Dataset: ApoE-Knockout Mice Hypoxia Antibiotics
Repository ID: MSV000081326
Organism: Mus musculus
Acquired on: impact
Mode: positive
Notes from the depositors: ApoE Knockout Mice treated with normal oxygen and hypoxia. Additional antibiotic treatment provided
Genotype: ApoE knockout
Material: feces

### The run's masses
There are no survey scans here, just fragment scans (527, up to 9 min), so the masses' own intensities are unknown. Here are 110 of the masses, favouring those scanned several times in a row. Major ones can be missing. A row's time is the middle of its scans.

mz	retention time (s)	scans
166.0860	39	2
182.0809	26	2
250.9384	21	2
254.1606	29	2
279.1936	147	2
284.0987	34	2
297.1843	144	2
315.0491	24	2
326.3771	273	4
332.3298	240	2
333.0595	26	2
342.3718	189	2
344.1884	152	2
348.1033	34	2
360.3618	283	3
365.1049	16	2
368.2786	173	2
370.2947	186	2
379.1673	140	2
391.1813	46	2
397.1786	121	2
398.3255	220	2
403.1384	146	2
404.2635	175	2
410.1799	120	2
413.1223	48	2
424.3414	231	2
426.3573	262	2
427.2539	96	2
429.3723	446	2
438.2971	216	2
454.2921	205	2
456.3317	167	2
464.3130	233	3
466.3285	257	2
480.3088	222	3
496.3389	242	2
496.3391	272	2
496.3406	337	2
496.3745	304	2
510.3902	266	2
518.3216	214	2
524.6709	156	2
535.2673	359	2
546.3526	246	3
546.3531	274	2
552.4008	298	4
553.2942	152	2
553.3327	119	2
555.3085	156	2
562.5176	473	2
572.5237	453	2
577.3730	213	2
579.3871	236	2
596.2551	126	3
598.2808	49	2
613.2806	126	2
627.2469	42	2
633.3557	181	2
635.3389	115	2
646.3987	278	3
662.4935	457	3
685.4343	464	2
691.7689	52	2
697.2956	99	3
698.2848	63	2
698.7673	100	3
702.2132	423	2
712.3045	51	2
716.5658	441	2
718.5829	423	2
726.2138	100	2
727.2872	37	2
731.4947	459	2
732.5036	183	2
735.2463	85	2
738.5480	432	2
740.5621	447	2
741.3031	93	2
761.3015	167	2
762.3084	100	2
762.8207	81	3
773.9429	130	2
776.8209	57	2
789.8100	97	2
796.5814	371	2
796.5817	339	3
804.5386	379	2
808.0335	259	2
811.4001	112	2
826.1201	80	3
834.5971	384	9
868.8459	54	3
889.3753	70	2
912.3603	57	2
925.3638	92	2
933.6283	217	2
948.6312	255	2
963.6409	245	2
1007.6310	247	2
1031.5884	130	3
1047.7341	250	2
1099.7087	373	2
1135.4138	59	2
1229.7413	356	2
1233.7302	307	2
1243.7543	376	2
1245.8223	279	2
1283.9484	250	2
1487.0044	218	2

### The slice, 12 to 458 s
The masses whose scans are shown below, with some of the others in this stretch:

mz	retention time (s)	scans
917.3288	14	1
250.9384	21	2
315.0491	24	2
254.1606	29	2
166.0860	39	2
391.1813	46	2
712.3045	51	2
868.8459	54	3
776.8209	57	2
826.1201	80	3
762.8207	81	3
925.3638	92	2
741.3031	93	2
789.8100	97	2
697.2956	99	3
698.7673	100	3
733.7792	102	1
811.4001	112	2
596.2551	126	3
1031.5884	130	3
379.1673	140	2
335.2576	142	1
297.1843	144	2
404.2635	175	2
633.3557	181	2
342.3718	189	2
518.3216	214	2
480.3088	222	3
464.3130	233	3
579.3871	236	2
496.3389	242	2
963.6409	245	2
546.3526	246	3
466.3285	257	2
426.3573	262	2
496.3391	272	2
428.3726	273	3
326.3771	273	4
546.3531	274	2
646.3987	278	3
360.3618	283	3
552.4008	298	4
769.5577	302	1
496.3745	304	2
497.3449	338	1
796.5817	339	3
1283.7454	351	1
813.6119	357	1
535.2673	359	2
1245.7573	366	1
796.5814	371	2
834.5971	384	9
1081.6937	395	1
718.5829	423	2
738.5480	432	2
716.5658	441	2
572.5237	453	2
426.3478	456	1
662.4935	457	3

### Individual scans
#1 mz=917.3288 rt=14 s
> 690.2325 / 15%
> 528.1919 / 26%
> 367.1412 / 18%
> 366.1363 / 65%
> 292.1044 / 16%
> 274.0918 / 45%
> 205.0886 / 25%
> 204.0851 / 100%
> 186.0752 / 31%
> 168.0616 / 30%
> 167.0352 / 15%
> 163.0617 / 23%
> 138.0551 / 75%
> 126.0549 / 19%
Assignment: C35H57N4O24+; most likely C35H58N4O25 as [M+H-H2O]+. No structure assigned. This scan alone may not settle the call.
Peak formulas, by exact mass:
- 126.0549 = C6H8NO2+
- 138.0551 = C7H8NO2+
- 163.0617 = C7H7N4O+
- 168.0616 = C3H10N3O5+
- 186.0752 = C8H12NO4+
- 204.0851 = C8H14NO5+
- 274.0918 = C11H16NO7+
- 292.1044 = C14H16N2O5+•
- 528.1919 = C20H34NO15+

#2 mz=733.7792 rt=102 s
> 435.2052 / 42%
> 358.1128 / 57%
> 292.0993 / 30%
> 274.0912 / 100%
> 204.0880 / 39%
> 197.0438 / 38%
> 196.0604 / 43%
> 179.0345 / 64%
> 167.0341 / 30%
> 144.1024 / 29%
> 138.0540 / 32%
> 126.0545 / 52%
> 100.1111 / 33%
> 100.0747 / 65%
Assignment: By mass alone: 100.1111 C6H14N+. No formula scored well. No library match.

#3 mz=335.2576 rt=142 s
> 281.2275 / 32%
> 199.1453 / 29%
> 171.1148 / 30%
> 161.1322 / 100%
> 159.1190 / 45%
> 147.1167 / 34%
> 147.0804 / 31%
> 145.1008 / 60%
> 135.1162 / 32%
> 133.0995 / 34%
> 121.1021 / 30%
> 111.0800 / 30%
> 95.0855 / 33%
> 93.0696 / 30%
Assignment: The ion is C21H35O3+. Another ion of the same compound would help confirm this.

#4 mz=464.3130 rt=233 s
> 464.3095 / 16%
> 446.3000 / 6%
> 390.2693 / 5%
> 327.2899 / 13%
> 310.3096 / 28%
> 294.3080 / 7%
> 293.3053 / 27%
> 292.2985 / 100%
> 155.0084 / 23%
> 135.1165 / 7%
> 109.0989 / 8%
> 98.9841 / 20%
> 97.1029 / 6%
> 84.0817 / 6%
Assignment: C23H47NO6P+; most likely C23H46NO6P as [M+H]+. No structure assigned. Likely class: Glycerophospholipids.
Peak formulas, by exact mass:
- 98.9841 = H4O4P+
- 135.1165 = C10H15+
- 292.2985 = C20H38N+
- 310.3096 = C20H40NO+
- 327.2899 = C20H39O3+
- 446.3000 = C23H45NO5P+ (H2O lost)
- 464.3095 = C23H47NO6P+ (precursor)
Possible structures for C23H46NO6P [M+H]+ (probability):
- CCCCCC=CCC=CCCCCCCCCNCCOP(=O)(O)OCC(O)CO (in silico) (0.14)
- none of these (0.86)

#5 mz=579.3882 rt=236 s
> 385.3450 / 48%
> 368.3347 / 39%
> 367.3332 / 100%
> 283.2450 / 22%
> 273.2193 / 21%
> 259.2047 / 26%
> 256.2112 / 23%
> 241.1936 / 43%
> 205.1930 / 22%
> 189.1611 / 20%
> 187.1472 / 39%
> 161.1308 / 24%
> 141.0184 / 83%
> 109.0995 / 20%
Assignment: The ion is C33H55O8+. Likely class: Steroids and steroid derivatives.
Peak formulas, by exact mass:
- 141.0184 = C6H5O4+
- 187.1472 = C14H19+
- 205.1930 = C15H25+
- 241.1936 = C18H25+
- 259.2047 = C18H27O+
- 273.2193 = C19H29O+
- 367.3332 = C27H43+
- 385.3450 = C27H45O+

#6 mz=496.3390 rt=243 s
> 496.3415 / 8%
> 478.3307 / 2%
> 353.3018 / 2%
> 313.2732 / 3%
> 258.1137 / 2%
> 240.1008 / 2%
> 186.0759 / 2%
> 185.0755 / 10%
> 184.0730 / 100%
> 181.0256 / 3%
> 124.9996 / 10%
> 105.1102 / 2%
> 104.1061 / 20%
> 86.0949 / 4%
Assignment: LPC 16:0, C24H50NO7P, [M+H]+; lysophosphatidylcholine by its class-specific fragments. The spectrum gives chain length, not branching or attachment site.
Peak formulas, by exact mass:
- 104.1061 = C5H14NO+
- 124.9996 = C2H6O4P+
- 184.0730 = C5H15NO4P+
- 496.3415 = C24H51NO7P+ (precursor)

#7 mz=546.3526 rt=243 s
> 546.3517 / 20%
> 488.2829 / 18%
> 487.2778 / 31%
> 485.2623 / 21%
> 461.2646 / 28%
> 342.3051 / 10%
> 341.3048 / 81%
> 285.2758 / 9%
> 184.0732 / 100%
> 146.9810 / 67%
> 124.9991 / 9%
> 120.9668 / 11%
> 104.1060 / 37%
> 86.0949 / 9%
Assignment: The ion is C26H54NNaO7P+.
Peak formulas, by exact mass:
- 104.1060 = C5H14NO+
- 146.9810 = C2H5NaO4P+
- 341.3048 = C21H41O3+
- 487.2778 = C23H45NaO7P+ (C3H9N lost)
- 546.3517 = C26H54NNaO7P+ (precursor)

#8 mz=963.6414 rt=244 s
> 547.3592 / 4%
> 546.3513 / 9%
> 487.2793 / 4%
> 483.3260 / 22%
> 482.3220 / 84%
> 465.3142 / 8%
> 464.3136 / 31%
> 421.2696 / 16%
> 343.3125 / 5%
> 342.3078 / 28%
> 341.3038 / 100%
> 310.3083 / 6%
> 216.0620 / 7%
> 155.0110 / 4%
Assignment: The ion is C46H97N2O14P2+. Likely class: Glycerophospholipids.
Peak formulas, by exact mass:
- 216.0620 = C5H15NO6P+
- 310.3083 = C20H40NO+
- 341.3038 = C21H41O3+

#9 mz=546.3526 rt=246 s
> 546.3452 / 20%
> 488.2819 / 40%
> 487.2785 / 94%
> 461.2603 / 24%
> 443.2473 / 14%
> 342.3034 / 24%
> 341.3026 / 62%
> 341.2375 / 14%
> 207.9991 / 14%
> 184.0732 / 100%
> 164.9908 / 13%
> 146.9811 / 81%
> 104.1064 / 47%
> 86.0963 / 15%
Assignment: The ion is C26H54NNaO7P+. Likely class: Glycerophospholipids.
Peak formulas, by exact mass:
- 86.0963 = C5H12N+
- 104.1064 = C5H14NO+
- 146.9811 = C2H5NaO4P+
- 164.9908 = C2H7NaO5P+
- 341.3026 = C21H41O3+
- 461.2603 = C21H43NaO7P+ (C5H11N lost)
- 487.2785 = C23H45NaO7P+ (C3H9N lost)
- 546.3452 = C26H54NNaO7P+ (precursor)

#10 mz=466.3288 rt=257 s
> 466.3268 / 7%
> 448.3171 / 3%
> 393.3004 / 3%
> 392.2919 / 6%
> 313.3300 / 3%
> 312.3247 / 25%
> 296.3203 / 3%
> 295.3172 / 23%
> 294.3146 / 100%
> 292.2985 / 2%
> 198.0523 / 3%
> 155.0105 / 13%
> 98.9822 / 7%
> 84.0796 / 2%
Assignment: C23H49NO6P+; most likely C23H48NO6P as [M+H]+. No structure assigned. Likely class: Glycerophospholipids.
Peak formulas, by exact mass:
- 155.0105 = C3H8O5P+
- 294.3146 = C20H40N+
- 312.3247 = C20H42NO+
- 392.2919 = C20H43NO4P+ (C3H6O2 lost)
- 466.3268 = C23H49NO6P+ (precursor)
Possible structures for C23H48NO6P [M+H]+ (probability):
- CCCCCCCCC=CCCCCCCCCNCCOP(=O)(O)OCC(O)CO (in silico) (0.09)
- none of these (0.91)

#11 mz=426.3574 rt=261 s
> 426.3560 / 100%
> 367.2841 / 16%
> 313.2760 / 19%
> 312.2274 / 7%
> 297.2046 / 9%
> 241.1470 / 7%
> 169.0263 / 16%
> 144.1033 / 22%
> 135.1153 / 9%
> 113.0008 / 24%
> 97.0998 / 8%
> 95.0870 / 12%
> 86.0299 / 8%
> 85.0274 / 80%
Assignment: The ion is C25H48NO4+. Likely class: Fatty Acyls.
Peak formulas, by exact mass:
- 85.0274 = C4H5O2+
- 97.0998 = C7H13+
- 297.2046 = C17H29O4+
- 313.2760 = C22H35N+•
- 367.2841 = C22H39O4+ (C3H9N lost)
- 426.3560 = C25H48NO4+ (precursor)

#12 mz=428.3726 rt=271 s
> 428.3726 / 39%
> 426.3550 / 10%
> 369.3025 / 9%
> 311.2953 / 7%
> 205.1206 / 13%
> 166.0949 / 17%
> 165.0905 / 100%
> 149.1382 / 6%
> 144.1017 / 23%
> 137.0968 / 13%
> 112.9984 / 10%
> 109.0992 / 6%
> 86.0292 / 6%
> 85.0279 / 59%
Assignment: The ion is C25H50NO4+.
Peak formulas, by exact mass:
- 85.0279 = C4H5O2+
- 144.1017 = C7H14NO2+
- 165.0905 = C10H13O2+
- 205.1206 = C13H17O2+
- 428.3726 = C25H50NO4+ (precursor)

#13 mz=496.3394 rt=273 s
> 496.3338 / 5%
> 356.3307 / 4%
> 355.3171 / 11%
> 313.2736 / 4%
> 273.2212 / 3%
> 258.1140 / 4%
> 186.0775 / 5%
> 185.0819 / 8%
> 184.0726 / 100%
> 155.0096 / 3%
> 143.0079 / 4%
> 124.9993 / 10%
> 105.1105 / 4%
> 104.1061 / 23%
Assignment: The ion is C24H51NO7P+.
Peak formulas, by exact mass:
- 104.1061 = C5H14NO+
- 124.9993 = C2H6O4P+
- 184.0726 = C5H15NO4P+
- 355.3171 = C22H43O3+
- 496.3338 = C24H51NO7P+ (precursor)

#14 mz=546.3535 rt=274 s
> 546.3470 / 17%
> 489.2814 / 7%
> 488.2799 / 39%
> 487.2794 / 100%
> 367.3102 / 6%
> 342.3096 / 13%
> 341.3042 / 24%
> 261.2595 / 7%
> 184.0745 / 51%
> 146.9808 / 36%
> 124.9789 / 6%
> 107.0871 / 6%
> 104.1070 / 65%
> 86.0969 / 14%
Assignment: C26H54NO7P, [M+Na]+: LPC 18:0 or an isomer (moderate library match).
Peak formulas, by exact mass:
- 86.0969 = C5H12N+
- 104.1070 = C5H14NO+
- 146.9808 = C2H5NaO4P+
- 341.3042 = C21H41O3+
- 487.2794 = C23H45NaO7P+ (C3H9N lost)
- 546.3470 = C26H54NNaO7P+ (precursor)

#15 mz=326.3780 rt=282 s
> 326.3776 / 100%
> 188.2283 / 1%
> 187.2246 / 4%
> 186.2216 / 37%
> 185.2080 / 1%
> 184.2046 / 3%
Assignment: Didecyl-dimethylammonium, CCCCCCCCCC[N+](C)(C)CCCCCCCCCC or a close isomer (C22H48N, [M]+). Likely class: Organonitrogen compounds.
Peak formulas, by exact mass:
- 184.2046 = C12H26N+
- 186.2216 = C12H28N+
- 326.3776 = C22H48N+ (precursor)
Possible structures for C22H48N [M]+ (probability):
- Didecyl-dimethylammonium, CCCCCCCCCC[N+](C)(C)CCCCCCCCCC (0.48)
- none of these (0.52)

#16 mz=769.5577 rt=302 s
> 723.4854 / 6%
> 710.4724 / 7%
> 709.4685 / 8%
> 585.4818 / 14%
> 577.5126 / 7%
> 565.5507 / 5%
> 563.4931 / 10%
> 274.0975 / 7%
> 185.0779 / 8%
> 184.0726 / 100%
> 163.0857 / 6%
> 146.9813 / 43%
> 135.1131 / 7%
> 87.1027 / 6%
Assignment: Tentative composition C43H79NO8P+.

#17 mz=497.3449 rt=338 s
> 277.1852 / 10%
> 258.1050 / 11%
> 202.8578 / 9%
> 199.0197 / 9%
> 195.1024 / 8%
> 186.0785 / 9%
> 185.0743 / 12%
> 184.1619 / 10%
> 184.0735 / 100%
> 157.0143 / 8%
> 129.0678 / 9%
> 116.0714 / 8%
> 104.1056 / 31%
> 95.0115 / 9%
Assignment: Tentative composition C24H51NO7P+. What was isolated is the M+1 isotope of that ion.

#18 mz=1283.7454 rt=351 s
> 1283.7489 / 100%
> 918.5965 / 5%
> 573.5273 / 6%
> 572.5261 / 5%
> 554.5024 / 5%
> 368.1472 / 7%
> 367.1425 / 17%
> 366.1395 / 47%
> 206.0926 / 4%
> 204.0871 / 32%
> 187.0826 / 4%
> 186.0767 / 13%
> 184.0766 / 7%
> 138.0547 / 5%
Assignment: By mass alone: 138.0547 C7H8NO2+. No formula scored well. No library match.

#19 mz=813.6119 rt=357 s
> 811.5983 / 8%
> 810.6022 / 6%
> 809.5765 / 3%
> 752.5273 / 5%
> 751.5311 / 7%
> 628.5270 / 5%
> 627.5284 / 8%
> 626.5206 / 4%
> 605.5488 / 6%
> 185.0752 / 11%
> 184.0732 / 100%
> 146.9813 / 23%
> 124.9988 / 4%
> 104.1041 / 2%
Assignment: Tentative composition C45H86N2O8P+.
Peak formulas, by exact mass:
- 184.0732 = C5H15NO4P+
- 628.5270 = C40H70NO4+
- 751.5311 = C42H76N2O7P+

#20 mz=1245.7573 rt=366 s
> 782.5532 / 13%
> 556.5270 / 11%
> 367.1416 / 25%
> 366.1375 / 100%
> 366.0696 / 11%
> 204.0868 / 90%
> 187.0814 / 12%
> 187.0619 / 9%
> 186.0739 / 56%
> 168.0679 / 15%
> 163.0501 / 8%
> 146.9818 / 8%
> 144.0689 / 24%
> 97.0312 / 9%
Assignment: Tentative composition C60H111N2O24+. What was isolated is the M+2 isotope of that ion.

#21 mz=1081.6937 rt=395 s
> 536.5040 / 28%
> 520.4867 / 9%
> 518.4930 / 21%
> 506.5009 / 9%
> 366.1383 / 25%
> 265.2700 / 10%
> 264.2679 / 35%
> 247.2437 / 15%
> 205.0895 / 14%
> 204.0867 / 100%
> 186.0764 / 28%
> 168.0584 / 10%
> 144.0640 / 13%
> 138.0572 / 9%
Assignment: Tentative composition C54H101N2O19+. Another ion of the same compound would help confirm this.
Peak formulas, by exact mass:
- 144.0640 = C6H10NO3+
- 186.0764 = C8H12NO4+
- 204.0867 = C8H14NO5+
- 264.2679 = C18H34N+
- 366.1383 = C14H24NO10+
- 518.4930 = C34H64NO2+

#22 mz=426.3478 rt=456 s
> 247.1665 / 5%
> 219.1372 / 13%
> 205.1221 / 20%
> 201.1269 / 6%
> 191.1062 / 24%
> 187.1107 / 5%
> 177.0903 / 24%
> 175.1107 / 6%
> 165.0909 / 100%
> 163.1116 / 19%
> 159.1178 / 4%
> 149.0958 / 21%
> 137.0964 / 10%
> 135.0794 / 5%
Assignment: By mass alone: 163.1116 C11H15O+, 149.0958 C10H13O+, 137.0964 C9H13O+. No formula scored well. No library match.

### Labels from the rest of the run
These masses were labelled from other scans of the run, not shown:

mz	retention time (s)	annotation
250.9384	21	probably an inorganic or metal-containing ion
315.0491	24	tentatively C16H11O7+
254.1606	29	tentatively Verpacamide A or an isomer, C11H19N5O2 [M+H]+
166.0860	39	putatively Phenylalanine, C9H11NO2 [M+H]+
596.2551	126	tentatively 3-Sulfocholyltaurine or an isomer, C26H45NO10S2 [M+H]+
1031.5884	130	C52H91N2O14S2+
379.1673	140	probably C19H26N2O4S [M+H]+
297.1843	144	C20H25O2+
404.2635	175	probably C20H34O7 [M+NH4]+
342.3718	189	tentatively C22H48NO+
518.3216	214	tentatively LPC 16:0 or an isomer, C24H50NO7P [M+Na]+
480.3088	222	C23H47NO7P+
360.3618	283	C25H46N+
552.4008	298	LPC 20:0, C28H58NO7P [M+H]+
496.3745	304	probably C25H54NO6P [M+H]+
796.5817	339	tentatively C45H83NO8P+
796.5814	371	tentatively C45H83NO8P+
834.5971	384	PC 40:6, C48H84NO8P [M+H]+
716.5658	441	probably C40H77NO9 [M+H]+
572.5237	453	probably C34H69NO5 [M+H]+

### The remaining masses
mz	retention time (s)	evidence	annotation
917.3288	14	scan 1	probably C35H58N4O25 [M+H-H2O]+
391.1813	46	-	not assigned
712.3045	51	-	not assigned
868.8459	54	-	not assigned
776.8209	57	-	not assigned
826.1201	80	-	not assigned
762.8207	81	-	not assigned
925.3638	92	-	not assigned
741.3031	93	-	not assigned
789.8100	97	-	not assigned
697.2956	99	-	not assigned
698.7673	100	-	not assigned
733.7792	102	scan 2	not assigned
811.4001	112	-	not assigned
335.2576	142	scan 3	probably C21H35O3+
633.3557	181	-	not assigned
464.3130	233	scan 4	probably C23H46NO6P [M+H]+
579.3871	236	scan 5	C33H55O8+
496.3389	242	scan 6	LPC 16:0, C24H50NO7P [M+H]+
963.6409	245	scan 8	C46H97N2O14P2+
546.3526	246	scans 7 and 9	C26H54NNaO7P+
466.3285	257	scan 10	probably C23H48NO6P [M+H]+
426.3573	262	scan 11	C25H48NO4+
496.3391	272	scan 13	C24H51NO7P+
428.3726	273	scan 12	C25H50NO4+
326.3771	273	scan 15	Didecyl-dimethylammonium or an isomer, C22H48N [M]+, usually a lab contaminant
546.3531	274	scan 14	tentatively LPC 18:0 or an isomer, C26H54NO7P [M+Na]+
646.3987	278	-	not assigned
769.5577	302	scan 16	perhaps an isotope peak of C43H79NO8P+
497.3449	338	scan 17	perhaps an isotope peak of C24H51NO7P+
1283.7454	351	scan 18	not assigned
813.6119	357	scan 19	tentatively C45H86N2O8P+
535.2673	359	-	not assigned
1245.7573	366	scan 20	perhaps an isotope peak of C60H111N2O24+
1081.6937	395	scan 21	tentatively C54H101N2O19+
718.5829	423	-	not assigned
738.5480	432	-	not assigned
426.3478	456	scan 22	not assigned
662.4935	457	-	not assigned